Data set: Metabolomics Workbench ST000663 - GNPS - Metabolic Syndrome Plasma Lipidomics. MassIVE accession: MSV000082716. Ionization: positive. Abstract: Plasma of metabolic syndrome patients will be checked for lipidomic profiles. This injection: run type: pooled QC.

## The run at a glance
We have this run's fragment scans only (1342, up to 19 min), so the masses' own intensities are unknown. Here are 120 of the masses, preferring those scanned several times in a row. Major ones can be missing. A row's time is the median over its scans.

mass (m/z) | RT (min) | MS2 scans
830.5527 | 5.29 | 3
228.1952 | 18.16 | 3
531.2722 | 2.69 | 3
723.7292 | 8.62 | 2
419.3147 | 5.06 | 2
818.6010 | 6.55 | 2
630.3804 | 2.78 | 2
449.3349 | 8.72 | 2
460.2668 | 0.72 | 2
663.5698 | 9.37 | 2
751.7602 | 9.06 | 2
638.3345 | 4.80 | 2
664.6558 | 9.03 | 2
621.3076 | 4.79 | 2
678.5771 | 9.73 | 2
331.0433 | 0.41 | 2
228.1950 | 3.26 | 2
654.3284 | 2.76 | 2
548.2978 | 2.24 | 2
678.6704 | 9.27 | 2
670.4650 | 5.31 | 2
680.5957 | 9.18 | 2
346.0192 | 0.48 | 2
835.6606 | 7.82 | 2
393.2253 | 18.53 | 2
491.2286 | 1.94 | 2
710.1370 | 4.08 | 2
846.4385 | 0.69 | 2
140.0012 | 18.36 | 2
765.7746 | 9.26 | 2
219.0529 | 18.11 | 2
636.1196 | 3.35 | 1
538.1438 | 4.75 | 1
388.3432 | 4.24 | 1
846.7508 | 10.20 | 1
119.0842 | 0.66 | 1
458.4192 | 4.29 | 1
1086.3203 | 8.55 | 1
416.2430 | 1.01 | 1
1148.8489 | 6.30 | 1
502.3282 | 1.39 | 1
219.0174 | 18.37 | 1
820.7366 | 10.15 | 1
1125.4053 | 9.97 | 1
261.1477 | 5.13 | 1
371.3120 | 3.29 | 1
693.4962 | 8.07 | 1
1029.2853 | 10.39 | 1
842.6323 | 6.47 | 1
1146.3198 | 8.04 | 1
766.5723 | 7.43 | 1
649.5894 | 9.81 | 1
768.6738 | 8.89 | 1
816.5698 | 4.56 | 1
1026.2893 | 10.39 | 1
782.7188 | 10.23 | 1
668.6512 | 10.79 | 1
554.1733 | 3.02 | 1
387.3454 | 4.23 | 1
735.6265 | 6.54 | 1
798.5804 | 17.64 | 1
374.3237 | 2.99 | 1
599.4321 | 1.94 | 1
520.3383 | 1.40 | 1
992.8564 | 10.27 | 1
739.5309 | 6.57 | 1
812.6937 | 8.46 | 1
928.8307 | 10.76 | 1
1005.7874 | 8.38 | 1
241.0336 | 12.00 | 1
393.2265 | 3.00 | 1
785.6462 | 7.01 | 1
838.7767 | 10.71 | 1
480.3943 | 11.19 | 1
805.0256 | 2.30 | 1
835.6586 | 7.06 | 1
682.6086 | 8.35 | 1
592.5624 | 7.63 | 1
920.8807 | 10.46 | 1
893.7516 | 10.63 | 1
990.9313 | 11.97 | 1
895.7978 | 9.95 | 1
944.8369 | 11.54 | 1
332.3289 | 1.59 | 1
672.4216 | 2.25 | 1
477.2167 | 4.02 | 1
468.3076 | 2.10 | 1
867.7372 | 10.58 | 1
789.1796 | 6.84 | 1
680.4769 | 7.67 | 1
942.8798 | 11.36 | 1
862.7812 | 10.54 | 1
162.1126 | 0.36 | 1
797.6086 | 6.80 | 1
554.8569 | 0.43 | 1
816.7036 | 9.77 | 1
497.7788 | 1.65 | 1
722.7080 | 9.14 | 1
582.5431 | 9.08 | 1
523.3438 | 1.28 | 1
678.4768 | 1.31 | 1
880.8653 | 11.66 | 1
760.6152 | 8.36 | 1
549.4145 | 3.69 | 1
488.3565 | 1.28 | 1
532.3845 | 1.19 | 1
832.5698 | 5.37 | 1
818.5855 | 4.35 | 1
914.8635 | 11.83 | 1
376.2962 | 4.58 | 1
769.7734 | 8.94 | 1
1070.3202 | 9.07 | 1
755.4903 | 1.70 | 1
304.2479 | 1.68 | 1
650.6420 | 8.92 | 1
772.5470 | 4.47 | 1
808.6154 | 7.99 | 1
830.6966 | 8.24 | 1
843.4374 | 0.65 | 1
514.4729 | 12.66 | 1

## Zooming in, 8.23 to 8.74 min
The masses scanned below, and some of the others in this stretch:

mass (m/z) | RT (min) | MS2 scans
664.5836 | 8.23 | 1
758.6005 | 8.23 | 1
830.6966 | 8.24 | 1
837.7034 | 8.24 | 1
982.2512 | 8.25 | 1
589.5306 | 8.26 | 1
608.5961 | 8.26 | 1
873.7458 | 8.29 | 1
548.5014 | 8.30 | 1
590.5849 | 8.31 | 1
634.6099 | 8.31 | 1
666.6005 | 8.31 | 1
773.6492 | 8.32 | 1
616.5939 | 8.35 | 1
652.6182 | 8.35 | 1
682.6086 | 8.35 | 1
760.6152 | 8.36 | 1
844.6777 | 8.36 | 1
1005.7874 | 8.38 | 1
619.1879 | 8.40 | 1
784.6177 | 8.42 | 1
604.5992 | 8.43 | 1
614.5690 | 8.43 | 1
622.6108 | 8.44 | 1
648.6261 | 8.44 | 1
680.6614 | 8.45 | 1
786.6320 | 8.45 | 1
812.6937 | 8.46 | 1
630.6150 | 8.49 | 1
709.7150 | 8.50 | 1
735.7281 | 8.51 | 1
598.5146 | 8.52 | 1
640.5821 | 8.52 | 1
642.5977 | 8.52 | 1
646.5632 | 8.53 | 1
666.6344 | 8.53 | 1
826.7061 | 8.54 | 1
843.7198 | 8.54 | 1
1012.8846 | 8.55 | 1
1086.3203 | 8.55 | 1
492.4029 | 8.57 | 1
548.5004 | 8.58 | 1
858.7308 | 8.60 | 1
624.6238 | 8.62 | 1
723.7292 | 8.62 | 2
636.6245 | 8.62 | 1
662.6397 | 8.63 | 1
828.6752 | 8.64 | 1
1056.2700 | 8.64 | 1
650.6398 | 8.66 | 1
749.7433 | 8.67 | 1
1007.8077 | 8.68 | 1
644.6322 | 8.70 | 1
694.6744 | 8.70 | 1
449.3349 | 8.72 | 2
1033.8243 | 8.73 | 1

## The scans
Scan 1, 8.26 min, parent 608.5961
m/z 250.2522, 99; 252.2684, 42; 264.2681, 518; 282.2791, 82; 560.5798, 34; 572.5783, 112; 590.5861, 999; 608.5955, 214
Cer 18:1;O2/21:0, C39H77NO3, [M+H]+; ceramide by its class-specific fragments.
Annotated peaks:
  m/z 608.5955 precursor
  m/z 590.5861 C39H76NO2+
  m/z 572.5783 C39H74NO+
  m/z 282.2791 C18H36NO+
  m/z 264.2681 C18H34N+
  m/z 252.2684 C17H34N+
  m/z 250.2522 C17H32N+

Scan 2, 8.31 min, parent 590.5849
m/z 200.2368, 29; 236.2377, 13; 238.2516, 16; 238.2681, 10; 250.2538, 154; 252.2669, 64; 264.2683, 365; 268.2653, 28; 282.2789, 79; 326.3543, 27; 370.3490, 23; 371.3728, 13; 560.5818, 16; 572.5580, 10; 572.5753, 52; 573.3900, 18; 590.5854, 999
Appears at about the same time as scan 1, and together they fit one molecule, C39H77NO3, as [M+H]+ there and [M+H-H2O]+ here. That would make the ion C39H76NO2+.
Annotated peaks:
  m/z 590.5854 precursor
  m/z 572.5753 C39H74NO+
  m/z 282.2789 C18H36NO+
  m/z 268.2653 C17H34NO+
  m/z 264.2683 C18H34N+
  m/z 250.2538 C17H32N+
  m/z 200.2368 C13H30N+

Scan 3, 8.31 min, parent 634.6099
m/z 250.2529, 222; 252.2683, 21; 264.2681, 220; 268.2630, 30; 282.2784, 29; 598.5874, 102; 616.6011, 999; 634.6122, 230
Ion formula C41H80NO3+; adduct and structure open. (p = 1.00). Likely class: Sphingolipids.
Annotated peaks:
  m/z 634.6122 precursor
  m/z 616.6011 C41H78NO2+
  m/z 264.2681 C18H34N+
  m/z 250.2529 C17H32N+

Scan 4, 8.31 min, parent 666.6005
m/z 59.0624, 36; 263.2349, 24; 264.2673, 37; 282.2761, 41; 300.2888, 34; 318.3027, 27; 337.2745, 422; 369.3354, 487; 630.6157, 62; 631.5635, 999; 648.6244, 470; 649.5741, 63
diacylglycerol; DG 18:2_20:0; C41H76O5; [M+NH4]+.
Annotated peaks:
  m/z 649.5741 C41H77O5+
  m/z 631.5635 C41H75O4+
  m/z 369.3354 C23H45O3+
  m/z 337.2745 C21H37O3+

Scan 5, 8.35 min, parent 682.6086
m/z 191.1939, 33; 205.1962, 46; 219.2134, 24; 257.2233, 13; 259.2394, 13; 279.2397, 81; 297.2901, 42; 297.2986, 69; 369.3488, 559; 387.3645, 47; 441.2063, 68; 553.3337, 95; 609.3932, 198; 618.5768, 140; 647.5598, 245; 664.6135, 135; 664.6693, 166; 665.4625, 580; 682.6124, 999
Best ion formula, uncertain: C45H80NO3+.

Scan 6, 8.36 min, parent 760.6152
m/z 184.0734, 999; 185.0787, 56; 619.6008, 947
Ion formula C43H87NO7P+; adduct and structure open. (p = 0.96).
Annotated peaks:
  m/z 619.6008 C41H79O3+
  m/z 184.0734 C5H15NO4P+

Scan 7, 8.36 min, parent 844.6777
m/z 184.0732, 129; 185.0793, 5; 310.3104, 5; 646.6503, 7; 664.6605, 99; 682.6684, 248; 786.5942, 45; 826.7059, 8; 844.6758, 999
[M+H]+ of PC 40:1, C48H94NO8P (rule-based lipid annotation).
Annotated peaks:
  m/z 844.6758 precursor
  m/z 682.6684 C43H88NO4+
  m/z 664.6605 C43H86NO3+
  m/z 184.0732 C5H15NO4P+

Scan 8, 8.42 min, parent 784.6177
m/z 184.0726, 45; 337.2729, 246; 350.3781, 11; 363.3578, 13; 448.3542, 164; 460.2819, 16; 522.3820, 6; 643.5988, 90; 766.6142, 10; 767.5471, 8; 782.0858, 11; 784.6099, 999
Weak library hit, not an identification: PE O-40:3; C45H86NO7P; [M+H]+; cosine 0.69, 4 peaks. No confident formula.

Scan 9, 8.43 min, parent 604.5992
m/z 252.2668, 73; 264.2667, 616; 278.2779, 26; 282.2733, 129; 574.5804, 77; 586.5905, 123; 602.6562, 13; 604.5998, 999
Ion formula C40H78NO2+; adduct and structure open. A better scan would help confirm this.

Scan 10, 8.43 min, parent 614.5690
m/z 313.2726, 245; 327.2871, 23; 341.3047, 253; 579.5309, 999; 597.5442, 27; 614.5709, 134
[M+NH4]+ of DG 16:0_18:0, C37H72O5 (rule-based lipid annotation).
Annotated peaks:
  m/z 614.5709 precursor
  m/z 341.3047 C21H41O3+
  m/z 313.2726 C19H37O3+

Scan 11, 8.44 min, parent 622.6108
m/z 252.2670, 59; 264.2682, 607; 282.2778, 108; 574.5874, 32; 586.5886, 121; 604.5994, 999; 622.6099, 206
ceramide; Cer 18:1;O2/22:0; C40H79NO3; [M+H]+. Double-bond positions are not determined.
Annotated peaks:
  m/z 622.6099 precursor
  m/z 604.5994 C40H78NO2+
  m/z 282.2778 C18H36NO+
  m/z 264.2682 C18H34N+

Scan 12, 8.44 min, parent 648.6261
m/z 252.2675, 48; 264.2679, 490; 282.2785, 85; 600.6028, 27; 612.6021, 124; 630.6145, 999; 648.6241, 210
Fragments are those of a ceramide. Mass fits Cer 18:1;O2/24:1, C42H81NO3, as [M+H]+.
Annotated peaks:
  m/z 648.6241 precursor
  m/z 282.2785 C18H36NO+
  m/z 264.2679 C18H34N+
  m/z 252.2675 C17H34N+

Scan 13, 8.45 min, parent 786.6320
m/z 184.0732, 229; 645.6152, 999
Best ion formula, uncertain: C45H89NO7P+. A better scan would help confirm this. (p = 0.84).
Annotated peaks:
  m/z 645.6152 C43H81O3+
  m/z 184.0732 C5H15NO4P+

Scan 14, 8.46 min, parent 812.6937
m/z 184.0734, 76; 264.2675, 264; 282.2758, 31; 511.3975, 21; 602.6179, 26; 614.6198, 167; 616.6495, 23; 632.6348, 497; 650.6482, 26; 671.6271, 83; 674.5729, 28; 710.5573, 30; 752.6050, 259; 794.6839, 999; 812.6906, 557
[M+H]+ of C48H93NO8. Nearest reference: HexCer 18:1;O2/24:0; the fit is partial. Double-bond positions are not determined. Class: hexosylceramide.
Annotated peaks:
  m/z 812.6906 precursor
  m/z 794.6839 C48H92NO7+
  m/z 632.6348 C42H82NO2+
  m/z 264.2675 C18H34N+

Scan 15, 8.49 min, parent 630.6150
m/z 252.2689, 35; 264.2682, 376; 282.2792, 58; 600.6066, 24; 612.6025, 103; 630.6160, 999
Elutes with scan 12, and together they fit one molecule, C42H81NO3, as [M+H]+ there and [M+H-H2O]+ here. So this ion is probably C42H80NO2+.
Annotated peaks:
  m/z 630.6160 precursor
  m/z 600.6066 C41H78NO+
  m/z 282.2792 C18H36NO+
  m/z 264.2682 C18H34N+
  m/z 252.2689 C17H34N+

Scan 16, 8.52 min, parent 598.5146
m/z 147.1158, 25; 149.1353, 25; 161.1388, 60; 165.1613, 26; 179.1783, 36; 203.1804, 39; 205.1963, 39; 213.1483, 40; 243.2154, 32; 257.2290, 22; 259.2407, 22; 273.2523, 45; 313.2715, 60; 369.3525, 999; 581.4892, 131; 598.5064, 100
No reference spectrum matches. No confident formula. Mass differences fit NH3 to 581.4892. Small ions: 161.1388 C6H17N4O+.

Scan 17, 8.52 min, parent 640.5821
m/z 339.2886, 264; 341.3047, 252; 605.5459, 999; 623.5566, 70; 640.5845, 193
The fragments point to diacylglycerol: DG 18:0_18:1, C39H74O5, [M+NH4]+.
Annotated peaks:
  m/z 640.5845 precursor
  m/z 341.3047 C21H41O3+
  m/z 339.2886 C21H39O3+

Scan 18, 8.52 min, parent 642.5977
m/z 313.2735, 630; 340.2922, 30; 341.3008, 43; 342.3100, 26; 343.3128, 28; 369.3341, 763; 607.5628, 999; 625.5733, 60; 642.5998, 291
[M+NH4]+ of DG 16:0_20:0, C39H76O5 (rule-based lipid annotation). The spectrum gives chain length, not branching or attachment site.
Annotated peaks:
  m/z 642.5998 precursor
  m/z 625.5733 C39H77O5+
  m/z 607.5628 C39H75O4+
  m/z 313.2735 C19H37O3+

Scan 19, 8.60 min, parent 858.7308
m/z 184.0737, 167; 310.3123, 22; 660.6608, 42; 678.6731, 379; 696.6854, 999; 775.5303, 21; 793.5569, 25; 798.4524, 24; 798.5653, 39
Likely formula C50H99NO9 ([M+H]+, ion C50H100NO9+). (p = 0.91). Likely class: Sphingolipids.
Annotated peaks:
  m/z 696.6854 C44H90NO4+
  m/z 678.6731 C44H88NO3+

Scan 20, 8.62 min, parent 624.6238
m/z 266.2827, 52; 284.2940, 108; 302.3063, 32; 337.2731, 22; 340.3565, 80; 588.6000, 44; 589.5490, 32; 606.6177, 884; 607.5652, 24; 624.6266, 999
Cer 40:0;O2, C40H81NO3, [M+H]+ (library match). Sum composition; the individual chains are not resolved. Class: ceramide.
Annotated peaks:
  m/z 624.6266 precursor
  m/z 606.6177 C40H80NO2+
  m/z 340.3565 C22H46NO+
  m/z 302.3063 C18H40NO2+
  m/z 284.2940 C18H38NO+

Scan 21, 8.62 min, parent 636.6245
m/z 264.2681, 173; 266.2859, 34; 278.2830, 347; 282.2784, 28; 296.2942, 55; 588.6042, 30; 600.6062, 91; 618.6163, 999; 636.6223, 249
Likely formula C41H81NO3 ([M+H]+, ion C41H82NO3+). (p = 0.99). Likely class: Sphingolipids.
Annotated peaks:
  m/z 636.6223 precursor
  m/z 618.6163 C41H80NO2+
  m/z 600.6062 C41H78NO+
  m/z 296.2942 C19H38NO+
  m/z 278.2830 C19H36N+
  m/z 264.2681 C18H34N+

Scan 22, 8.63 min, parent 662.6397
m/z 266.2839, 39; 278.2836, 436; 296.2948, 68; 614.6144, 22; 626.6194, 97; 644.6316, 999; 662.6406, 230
Ion formula C43H84NO3+; adduct and structure open. (p = 1.00). Likely class: Sphingolipids.
Annotated peaks:
  m/z 662.6406 precursor
  m/z 644.6316 C43H82NO2+
  m/z 296.2948 C19H38NO+
  m/z 278.2836 C19H36N+

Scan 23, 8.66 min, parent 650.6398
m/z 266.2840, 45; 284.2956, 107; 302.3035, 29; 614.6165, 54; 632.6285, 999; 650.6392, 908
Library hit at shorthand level: Cer 42:1;O2 | C42H83NO3 | [M+H]+. Sum composition; the individual chains are not resolved. (ceramide).
Annotated peaks:
  m/z 650.6392 precursor
  m/z 284.2956 C18H38NO+
  m/z 266.2840 C18H36N+

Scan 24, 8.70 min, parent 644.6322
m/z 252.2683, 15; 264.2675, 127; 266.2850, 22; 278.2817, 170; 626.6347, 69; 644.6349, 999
Ion formula C43H82NO2+; adduct and structure open. A better scan would help confirm this.

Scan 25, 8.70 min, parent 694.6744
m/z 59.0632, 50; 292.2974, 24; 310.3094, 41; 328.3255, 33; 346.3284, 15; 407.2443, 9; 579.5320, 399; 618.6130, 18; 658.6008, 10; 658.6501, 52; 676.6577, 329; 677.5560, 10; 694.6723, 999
Likely inorganic or metal-containing ion. (p = 0.80)

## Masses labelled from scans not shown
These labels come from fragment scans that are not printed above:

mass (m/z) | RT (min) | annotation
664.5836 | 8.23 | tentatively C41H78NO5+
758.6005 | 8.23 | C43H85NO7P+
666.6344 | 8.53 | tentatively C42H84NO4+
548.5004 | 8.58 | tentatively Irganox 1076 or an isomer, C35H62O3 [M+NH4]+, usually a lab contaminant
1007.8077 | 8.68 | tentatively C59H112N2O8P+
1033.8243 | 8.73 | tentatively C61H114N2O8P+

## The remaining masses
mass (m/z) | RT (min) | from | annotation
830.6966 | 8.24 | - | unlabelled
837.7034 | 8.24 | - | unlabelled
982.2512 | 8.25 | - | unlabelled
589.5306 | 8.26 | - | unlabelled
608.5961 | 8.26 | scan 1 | Cer 18:1;O2/21:0, C39H77NO3 [M+H]+
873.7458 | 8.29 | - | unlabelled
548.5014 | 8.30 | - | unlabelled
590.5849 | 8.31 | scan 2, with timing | probably [M+H-H2O]+ of the molecule that gives 608.5961 (Cer 18:1;O2/21:0)
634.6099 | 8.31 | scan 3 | C41H80NO3+
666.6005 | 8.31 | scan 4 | DG 18:2_20:0, C41H76O5 [M+NH4]+
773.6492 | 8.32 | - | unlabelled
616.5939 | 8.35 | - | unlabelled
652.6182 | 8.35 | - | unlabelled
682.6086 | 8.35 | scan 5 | tentatively C45H80NO3+
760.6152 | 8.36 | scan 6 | C43H87NO7P+
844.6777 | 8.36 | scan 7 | PC 40:1, C48H94NO8P [M+H]+
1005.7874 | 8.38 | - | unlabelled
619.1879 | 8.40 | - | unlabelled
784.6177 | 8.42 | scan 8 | unlabelled
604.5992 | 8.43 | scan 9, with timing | probably [M+H-H2O]+ of the molecule that gives 622.6108 (Cer 18:1;O2/22:0)
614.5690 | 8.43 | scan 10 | DG 16:0_18:0, C37H72O5 [M+NH4]+
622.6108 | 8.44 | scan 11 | Cer 18:1;O2/22:0, C40H79NO3 [M+H]+
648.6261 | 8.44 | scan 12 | Cer 18:1;O2/24:1, C42H81NO3 [M+H]+
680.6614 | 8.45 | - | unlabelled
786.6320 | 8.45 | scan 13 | tentatively C45H89NO7P+
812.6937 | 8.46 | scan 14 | tentatively HexCer 18:1;O2/24:0 or an isomer, C48H93NO8 [M+H]+
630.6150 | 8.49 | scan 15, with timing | probably [M+H-H2O]+ of the molecule that gives 648.6261 (Cer 18:1;O2/24:1)
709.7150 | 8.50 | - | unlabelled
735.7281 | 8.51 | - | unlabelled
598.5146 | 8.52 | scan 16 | unlabelled
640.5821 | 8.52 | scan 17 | DG 18:0_18:1, C39H74O5 [M+NH4]+
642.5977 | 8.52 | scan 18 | DG 16:0_20:0, C39H76O5 [M+NH4]+
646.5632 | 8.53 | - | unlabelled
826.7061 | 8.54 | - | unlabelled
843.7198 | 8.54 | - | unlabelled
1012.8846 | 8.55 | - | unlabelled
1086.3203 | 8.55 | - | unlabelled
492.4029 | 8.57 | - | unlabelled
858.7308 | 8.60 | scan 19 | probably C50H99NO9 [M+H]+
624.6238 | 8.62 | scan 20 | putatively Cer 40:0;O2, C40H81NO3 [M+H]+
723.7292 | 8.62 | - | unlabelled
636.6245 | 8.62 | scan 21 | probably C41H81NO3 [M+H]+
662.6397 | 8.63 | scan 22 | C43H84NO3+
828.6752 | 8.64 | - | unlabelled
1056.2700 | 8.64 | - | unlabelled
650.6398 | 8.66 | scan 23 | putatively Cer 42:1;O2, C42H83NO3 [M+H]+
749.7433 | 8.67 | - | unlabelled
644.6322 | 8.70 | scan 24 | probably C43H82NO2+
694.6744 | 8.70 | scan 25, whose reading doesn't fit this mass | unlabelled
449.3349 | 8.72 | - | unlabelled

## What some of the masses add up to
- At 8.26 min, 2 masses probably come from one molecule, Cer 18:1;O2/21:0 (C39H77NO3): 608.5961 [M+H]+ and 590.5849 [M+H-H2O]+.
- At 8.44 min, 2 masses probably come from one molecule, Cer 18:1;O2/22:0 (C40H79NO3): 622.6108 [M+H]+ and 604.5992 [M+H-H2O]+.
- At 8.44 min, 2 masses probably come from one molecule, Cer 18:1;O2/24:1 (C42H81NO3): 648.6261 [M+H]+ and 630.6150 [M+H-H2O]+.